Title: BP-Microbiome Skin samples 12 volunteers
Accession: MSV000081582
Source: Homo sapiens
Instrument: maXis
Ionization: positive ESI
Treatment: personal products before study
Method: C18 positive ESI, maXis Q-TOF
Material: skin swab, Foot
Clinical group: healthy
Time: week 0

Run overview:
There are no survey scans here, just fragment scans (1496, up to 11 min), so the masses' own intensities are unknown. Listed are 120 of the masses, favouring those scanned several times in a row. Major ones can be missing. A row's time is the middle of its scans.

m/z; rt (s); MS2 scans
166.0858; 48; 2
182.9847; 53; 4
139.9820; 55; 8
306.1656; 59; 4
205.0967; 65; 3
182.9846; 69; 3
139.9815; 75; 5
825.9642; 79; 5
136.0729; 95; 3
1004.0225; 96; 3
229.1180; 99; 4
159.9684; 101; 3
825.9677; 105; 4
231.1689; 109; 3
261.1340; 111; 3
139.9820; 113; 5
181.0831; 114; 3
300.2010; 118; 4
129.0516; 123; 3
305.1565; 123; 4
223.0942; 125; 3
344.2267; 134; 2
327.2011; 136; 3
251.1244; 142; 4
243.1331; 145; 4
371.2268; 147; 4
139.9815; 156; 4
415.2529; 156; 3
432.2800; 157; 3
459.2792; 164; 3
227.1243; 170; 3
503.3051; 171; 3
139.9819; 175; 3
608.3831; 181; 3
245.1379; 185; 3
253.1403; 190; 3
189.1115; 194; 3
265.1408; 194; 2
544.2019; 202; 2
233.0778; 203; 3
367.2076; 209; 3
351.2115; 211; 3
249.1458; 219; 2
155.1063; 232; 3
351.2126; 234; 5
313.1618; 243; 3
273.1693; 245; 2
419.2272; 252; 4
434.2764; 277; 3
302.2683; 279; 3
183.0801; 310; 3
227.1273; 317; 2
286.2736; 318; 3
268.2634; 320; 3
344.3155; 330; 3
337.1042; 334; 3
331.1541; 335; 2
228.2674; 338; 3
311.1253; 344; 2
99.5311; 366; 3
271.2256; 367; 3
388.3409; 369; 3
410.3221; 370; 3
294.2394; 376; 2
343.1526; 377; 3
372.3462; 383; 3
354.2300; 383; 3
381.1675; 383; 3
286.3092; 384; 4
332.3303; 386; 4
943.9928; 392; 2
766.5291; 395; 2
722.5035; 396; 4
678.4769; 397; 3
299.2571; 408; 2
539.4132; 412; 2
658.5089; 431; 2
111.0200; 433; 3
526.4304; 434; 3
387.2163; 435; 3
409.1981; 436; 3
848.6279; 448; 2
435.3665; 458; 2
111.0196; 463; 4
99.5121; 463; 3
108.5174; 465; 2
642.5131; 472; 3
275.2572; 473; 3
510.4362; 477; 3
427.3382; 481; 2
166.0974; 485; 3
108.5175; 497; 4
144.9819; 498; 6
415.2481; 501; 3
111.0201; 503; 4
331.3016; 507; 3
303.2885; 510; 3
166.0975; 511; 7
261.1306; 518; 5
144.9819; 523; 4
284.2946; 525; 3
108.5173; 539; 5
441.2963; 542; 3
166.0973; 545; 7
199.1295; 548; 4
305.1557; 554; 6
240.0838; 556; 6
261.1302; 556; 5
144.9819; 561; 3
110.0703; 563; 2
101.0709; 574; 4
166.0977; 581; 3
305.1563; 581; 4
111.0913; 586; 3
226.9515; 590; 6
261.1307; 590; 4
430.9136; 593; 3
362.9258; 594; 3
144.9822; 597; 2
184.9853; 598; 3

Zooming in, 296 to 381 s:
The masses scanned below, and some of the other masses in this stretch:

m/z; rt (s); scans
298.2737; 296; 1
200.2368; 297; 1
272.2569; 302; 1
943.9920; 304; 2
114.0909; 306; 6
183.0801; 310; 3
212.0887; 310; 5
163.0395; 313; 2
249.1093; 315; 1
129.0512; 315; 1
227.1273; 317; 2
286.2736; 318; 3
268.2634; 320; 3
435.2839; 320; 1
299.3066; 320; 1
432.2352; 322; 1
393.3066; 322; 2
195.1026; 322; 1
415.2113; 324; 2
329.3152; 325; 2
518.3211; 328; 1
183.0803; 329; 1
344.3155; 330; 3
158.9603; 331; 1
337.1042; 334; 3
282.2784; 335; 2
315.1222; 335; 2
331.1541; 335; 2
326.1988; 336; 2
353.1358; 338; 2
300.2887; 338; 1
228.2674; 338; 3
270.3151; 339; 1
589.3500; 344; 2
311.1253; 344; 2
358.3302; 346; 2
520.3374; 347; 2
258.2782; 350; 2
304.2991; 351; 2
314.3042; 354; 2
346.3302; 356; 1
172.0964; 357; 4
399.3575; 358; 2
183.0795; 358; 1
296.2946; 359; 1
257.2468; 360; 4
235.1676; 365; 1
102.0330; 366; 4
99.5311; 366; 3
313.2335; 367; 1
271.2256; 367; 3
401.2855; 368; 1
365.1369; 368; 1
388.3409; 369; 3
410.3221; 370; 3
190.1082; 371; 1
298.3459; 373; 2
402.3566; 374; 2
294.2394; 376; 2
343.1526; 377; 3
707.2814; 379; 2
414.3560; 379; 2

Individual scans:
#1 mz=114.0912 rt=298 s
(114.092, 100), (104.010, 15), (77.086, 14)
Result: Tentative composition C6H12NO+. A better scan would help confirm this.

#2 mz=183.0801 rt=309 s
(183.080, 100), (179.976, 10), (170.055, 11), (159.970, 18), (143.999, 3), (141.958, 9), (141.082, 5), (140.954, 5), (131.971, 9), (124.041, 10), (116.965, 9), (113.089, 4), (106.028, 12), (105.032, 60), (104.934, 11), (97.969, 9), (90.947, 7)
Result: The ion is C13H11O+. A better scan would help confirm this. Some main peaks are unassigned, so the spectrum may be mixed.

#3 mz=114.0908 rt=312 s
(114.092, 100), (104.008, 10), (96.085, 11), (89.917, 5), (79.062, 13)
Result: Tentative composition C6H12NO+. A better scan would help confirm this.

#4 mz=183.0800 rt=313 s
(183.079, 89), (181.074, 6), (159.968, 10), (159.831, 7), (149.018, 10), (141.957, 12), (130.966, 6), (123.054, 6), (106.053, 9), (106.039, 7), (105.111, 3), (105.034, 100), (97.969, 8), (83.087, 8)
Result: [M+H]+ of C13H10O, probably Benzophenone, O=C(c1ccccc1)c1ccccc1. Likely class: Benzene and substituted derivatives.
Chance of each structure for C13H10O [M+H]+:
  0.89 Benzophenone, O=C(c1ccccc1)c1ccccc1
  0.11 not listed
Annotated peaks:
  183.079: precursor
  105.034: C7H5O+ benzoyl

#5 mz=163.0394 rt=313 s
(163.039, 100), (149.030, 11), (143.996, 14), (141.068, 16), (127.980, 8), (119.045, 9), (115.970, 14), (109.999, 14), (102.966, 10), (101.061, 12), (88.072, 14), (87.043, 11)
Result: Tentative composition C9H7O3+. A better scan would help confirm this.

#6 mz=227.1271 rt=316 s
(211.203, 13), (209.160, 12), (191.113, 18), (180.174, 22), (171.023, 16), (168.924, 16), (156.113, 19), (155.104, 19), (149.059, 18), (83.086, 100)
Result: Tentative composition C12H19O4+.
Chance of each structure for C12H18O4 [M+H]+:
  0.23 1,6-Bis(acryloyloxy)hexane, C=CC(=O)OCCCCCCOC(=O)C=C
  0.04 (3-methyl-5-prop-2-enoyloxypentyl) prop-2-enoate, C=CC(=O)OCCC(C)CCOC(=O)C=C
  0.73 not listed
Annotated peaks:
  149.059: C9H9O2+
  83.086: C6H11+ (loss of C6H8O4)

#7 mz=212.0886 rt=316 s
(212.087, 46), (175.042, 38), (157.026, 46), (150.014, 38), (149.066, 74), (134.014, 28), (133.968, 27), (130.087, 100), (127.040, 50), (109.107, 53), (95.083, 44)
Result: Tentative composition C8H15NNaO4+. This ion alone may not settle the call.

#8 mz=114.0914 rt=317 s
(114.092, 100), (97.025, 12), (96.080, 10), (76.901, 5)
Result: Likely formula C6H11NO ([M+H]+, ion C6H12NO+).

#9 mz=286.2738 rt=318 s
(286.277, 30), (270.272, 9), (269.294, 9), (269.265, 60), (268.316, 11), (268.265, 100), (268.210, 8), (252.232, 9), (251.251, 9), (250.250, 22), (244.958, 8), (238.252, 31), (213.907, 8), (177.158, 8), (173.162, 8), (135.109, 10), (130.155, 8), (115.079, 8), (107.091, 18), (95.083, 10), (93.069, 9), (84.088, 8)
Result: Likely formula C17H35NO2 ([M+H]+, ion C17H36NO2+).
Annotated peaks:
  286.277: precursor
  268.265: C17H34NO+ (loss of H2O)
  252.232: C16H30NO+
  250.250: C17H32N+ (loss of 2 H2O)
  238.252: C16H32N+ (loss of CH4O2)
  93.069: C7H9+

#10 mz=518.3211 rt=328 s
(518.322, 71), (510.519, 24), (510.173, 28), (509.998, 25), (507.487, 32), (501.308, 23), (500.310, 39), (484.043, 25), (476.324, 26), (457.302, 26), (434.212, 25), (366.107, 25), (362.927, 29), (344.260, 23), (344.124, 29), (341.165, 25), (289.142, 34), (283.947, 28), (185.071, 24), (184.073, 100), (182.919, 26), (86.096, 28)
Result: Neutral losses: H2O to 500.310. By mass alone: 86.096 C5H12N+. Tentative formulas, best first: C28H44N3O6+ 0.19. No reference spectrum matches.

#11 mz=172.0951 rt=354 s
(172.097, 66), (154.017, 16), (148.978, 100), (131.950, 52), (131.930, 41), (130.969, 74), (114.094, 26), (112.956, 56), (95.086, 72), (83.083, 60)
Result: Tentative composition C8H14NO3+. A better scan would help confirm this. Some main peaks are unassigned, so the spectrum may be mixed.

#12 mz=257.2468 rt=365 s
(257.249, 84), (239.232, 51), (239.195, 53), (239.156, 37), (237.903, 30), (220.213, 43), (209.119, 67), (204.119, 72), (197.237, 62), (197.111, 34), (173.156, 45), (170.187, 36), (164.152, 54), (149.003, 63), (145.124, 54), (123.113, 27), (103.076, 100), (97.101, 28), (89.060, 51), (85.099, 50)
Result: Likely formula C16H32O2 ([M+H]+, ion C16H33O2+). Some main peaks are unassigned, so the spectrum may be mixed.

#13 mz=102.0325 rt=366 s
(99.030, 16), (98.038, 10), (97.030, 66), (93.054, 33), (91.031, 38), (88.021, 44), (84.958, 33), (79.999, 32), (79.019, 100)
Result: No formula scored well. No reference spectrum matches.

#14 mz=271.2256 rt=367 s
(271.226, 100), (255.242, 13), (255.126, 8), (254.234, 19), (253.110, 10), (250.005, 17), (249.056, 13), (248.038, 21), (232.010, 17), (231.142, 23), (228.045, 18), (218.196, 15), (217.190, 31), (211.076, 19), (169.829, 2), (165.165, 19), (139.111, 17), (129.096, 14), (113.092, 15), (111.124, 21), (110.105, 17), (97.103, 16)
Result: Tentative composition C16H31O3+. A better scan would help confirm this. Some main peaks are unassigned, so the spectrum may be mixed.

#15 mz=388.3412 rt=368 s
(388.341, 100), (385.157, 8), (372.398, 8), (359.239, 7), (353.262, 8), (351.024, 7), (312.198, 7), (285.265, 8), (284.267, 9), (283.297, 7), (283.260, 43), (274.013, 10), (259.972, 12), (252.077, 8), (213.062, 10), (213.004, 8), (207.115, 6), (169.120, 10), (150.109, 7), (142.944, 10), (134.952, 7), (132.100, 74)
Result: Tentative composition C22H46NO4+. A better scan would help confirm this.

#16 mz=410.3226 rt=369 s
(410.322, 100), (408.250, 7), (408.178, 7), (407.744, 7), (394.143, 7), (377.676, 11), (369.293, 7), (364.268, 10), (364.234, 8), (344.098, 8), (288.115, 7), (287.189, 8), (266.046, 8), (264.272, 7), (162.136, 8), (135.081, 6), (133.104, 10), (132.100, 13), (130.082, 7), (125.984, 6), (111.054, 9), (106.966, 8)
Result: Tentative composition C24H44NO4+. A better scan would help confirm this.

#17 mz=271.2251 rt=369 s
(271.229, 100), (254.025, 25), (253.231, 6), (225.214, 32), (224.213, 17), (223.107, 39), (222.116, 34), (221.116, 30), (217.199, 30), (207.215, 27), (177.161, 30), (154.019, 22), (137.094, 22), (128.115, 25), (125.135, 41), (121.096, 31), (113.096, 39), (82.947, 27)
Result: Tentative composition C16H31O3+. A better scan would help confirm this. Some main peaks are unassigned, so the spectrum may be mixed.

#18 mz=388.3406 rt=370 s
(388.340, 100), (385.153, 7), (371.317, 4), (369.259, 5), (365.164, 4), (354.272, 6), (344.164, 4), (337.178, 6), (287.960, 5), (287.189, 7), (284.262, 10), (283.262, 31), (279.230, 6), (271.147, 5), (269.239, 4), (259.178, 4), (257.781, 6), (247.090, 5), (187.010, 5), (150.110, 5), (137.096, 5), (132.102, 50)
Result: Tentative composition C22H46NO4+. A better scan would help confirm this.
Chance of each structure:
  0.04 Dioctyl adipate, CCCCCCCCOC(=O)CCCCC(=O)OCCCCCCCC as [M+NH4]+
  0.03 2-[2-(2-aminoethoxy)ethoxy]ethyl hexadecanoate, CCCCCCCCCCCCCCCC(=O)OCCOCCOCCN as [M+H]+
  0.03 2-[bis(2-hydroxyethyl)amino]ethyl hexadecanoate, CCCCCCCCCCCCCCCC(=O)OCCN(CCO)CCO as [M+H]+
  0.90 not listed
Annotated peaks:
  388.340: precursor
  371.317: C22H43O4+ (loss of NH3)
  283.262: C18H35O2+ (loss of C4H11NO2)
  137.096: C9H13O+
  132.102: C6H14NO2+

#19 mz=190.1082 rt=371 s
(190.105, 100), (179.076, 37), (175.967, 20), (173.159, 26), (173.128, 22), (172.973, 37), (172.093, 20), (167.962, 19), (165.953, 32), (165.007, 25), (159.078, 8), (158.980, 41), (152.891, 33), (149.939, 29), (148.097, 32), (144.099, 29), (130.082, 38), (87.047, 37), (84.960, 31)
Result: Neutral losses: C2H2O to 148.097. By mass alone: 148.097 C6H14NO3+. No formula scored well. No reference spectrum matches.

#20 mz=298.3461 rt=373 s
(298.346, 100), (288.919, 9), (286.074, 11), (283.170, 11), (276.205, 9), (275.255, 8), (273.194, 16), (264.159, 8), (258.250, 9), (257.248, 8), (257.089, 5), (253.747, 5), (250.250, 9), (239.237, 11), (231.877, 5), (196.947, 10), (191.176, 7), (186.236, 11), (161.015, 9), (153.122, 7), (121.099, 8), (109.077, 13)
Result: Tentative composition C20H44N+. A better scan would help confirm this.

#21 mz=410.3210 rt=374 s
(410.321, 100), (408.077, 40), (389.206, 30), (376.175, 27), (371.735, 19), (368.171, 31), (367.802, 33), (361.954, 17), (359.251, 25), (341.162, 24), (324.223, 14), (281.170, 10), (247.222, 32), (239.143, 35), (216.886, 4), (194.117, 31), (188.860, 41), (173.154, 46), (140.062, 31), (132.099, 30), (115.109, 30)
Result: Tentative composition C22H45NNaO4+. This ion alone may not settle the call. Some main peaks are unassigned, so the spectrum may be mixed.

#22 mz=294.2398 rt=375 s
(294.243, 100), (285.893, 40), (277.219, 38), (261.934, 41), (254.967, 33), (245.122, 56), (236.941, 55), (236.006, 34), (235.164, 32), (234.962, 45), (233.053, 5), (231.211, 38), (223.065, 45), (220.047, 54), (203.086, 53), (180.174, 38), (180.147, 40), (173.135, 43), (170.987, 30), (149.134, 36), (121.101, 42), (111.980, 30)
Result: The ion is C16H33NNaO2+. This ion alone may not settle the call. Some main peaks are unassigned, so the spectrum may be mixed.

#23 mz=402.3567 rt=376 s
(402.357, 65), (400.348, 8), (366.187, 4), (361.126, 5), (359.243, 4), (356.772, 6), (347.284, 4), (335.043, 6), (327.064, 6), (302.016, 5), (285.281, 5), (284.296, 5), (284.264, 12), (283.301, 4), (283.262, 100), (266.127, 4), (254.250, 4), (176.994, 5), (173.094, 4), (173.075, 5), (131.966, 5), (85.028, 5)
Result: [M]+ of C23H48NO4; a weak lead is 2-hexadecanoyloxyethyl-bis(2-hydroxyethyl)-methylazanium, CCCCCCCCCCCCCCCC(=O)OCC[N+](C)(CCO)CCO or something close to it. A better scan would help confirm this.
Annotated peaks:
  402.357: precursor
  284.296: C18H38NO+ (loss of C5H10O3)
  283.301: C19H39O+ (loss of C4H9NO3)
  283.262: C18H35O2+ (loss of C5H13NO2)
  85.028: C4H5O2+

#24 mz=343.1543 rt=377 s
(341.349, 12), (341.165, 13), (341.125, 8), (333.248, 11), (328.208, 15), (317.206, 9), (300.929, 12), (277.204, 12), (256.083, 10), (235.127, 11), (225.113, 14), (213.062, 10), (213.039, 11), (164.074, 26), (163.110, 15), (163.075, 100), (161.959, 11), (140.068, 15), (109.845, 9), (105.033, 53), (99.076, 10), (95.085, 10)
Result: [M+H]+ of C20H22O5; a weak lead is Di(propylene glycol) dibenzoate, CC(COCC(C)OC(=O)c1ccccc1)OC(=O)c1ccccc1 or something close to it.

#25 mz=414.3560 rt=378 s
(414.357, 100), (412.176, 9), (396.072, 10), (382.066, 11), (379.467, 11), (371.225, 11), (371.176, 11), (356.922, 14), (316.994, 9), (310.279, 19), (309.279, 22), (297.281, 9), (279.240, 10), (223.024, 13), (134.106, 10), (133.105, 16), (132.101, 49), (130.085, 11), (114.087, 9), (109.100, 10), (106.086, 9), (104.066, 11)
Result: Tentative composition C24H48NO4+. A better scan would help confirm this.

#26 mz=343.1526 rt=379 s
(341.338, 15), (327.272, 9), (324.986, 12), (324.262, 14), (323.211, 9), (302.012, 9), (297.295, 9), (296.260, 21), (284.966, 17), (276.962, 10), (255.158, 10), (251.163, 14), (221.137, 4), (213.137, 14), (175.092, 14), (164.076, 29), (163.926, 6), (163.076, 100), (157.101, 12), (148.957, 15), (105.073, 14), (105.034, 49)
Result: [M+H]+ of C20H22O5; best candidate, uncertain: Di(propylene glycol) dibenzoate, CC(COCC(C)OC(=O)c1ccccc1)OC(=O)c1ccccc1.

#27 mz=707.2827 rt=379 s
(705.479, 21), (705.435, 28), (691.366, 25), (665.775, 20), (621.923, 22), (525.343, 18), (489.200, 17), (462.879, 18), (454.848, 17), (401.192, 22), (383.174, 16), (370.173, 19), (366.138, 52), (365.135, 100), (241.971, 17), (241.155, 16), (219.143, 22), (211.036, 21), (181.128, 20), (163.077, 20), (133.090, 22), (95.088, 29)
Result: Elutes with scan 24, and together they fit one molecule, C20H22O5, as [M+H]+ there and [2M+Na]+ here. That would make the ion C40H44NaO10+.

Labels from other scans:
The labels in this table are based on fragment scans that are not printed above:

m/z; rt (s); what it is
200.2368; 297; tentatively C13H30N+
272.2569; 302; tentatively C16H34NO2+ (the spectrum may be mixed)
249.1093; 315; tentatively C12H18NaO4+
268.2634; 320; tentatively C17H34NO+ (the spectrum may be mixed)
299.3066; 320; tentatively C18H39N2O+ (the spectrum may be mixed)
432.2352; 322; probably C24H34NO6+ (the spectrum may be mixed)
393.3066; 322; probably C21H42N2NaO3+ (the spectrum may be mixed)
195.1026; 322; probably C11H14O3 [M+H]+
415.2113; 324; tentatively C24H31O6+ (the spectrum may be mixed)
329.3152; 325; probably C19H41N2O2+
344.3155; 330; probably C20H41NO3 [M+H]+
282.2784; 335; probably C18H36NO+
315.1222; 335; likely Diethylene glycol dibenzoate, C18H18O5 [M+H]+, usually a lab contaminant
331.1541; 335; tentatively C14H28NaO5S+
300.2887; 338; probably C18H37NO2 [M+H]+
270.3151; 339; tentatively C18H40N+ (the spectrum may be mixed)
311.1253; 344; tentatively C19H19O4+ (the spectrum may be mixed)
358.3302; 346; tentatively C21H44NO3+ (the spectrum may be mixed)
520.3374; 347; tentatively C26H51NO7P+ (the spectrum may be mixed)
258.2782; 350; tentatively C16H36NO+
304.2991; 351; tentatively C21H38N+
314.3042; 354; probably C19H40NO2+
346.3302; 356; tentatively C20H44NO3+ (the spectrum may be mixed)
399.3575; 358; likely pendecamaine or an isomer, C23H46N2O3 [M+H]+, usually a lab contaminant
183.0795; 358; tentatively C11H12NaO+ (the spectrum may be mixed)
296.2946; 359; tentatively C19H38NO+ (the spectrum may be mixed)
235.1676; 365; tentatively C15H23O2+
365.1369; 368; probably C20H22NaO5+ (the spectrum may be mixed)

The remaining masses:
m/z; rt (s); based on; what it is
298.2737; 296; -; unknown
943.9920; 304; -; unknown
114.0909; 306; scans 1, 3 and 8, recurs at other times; probably C6H11NO [M+H]+ (perhaps background, or a peak's tail)
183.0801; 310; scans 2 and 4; likely Benzophenone, C13H10O [M+H]+, usually a lab contaminant
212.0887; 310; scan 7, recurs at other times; tentatively C8H15NNaO4+ (perhaps background, or a peak's tail)
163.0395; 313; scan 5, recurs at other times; tentatively C9H7O3+ (perhaps background, or a peak's tail)
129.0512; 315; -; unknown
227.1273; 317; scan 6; tentatively C12H19O4+
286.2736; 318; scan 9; probably C17H35NO2 [M+H]+
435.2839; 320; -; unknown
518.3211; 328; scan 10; unknown
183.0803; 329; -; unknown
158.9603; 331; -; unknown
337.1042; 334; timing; probably [M+Na]+ of the molecule that gives 315.1222 (likely Diethylene glycol dibenzoate), usually a lab contaminant
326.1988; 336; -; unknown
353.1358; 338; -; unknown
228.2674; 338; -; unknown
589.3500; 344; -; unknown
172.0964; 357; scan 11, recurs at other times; tentatively C8H14NO3+ (the spectrum may be mixed) (perhaps background, or a peak's tail)
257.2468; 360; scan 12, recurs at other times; probably C16H32O2 [M+H]+ (the spectrum may be mixed) (perhaps background, or a peak's tail)
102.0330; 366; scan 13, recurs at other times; unknown (perhaps background, or a peak's tail)
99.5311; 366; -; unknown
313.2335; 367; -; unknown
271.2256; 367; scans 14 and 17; tentatively C16H31O3+ (the spectrum may be mixed)
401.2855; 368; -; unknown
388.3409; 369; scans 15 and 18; tentatively C22H46NO4+
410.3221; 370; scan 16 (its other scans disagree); tentatively C24H44NO4+
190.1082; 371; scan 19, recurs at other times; unknown (perhaps background, or a peak's tail)
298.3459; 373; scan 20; tentatively C20H44N+
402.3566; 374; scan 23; tentatively 2-hexadecanoyloxyethyl-bis(2-hydroxyethyl)-methylazanium or an isomer, C23H48NO4 [M]+, usually a lab contaminant
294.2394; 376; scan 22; probably C16H33NNaO2+ (the spectrum may be mixed)
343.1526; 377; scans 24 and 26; tentatively Di(propylene glycol) dibenzoate or an isomer, C20H22O5 [M+H]+, usually a lab contaminant
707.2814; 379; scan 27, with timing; probably [2M+Na]+ of the molecule that gives 343.1526 (tentatively Di(propylene glycol) dibenzoate or an isomer), usually a lab contaminant
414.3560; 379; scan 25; tentatively C24H48NO4+

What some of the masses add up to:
- At 335 s, 2 masses probably come from one molecule, likely Diethylene glycol dibenzoate (C18H18O5), usually a lab contaminant: 315.1222 [M+H]+ and 337.1042 [M+Na]+.
- At 377 s, 2 masses probably come from one molecule, tentatively Di(propylene glycol) dibenzoate or an isomer (C20H22O5), usually a lab contaminant: 343.1526 [M+H]+ and 707.2814 [2M+Na]+.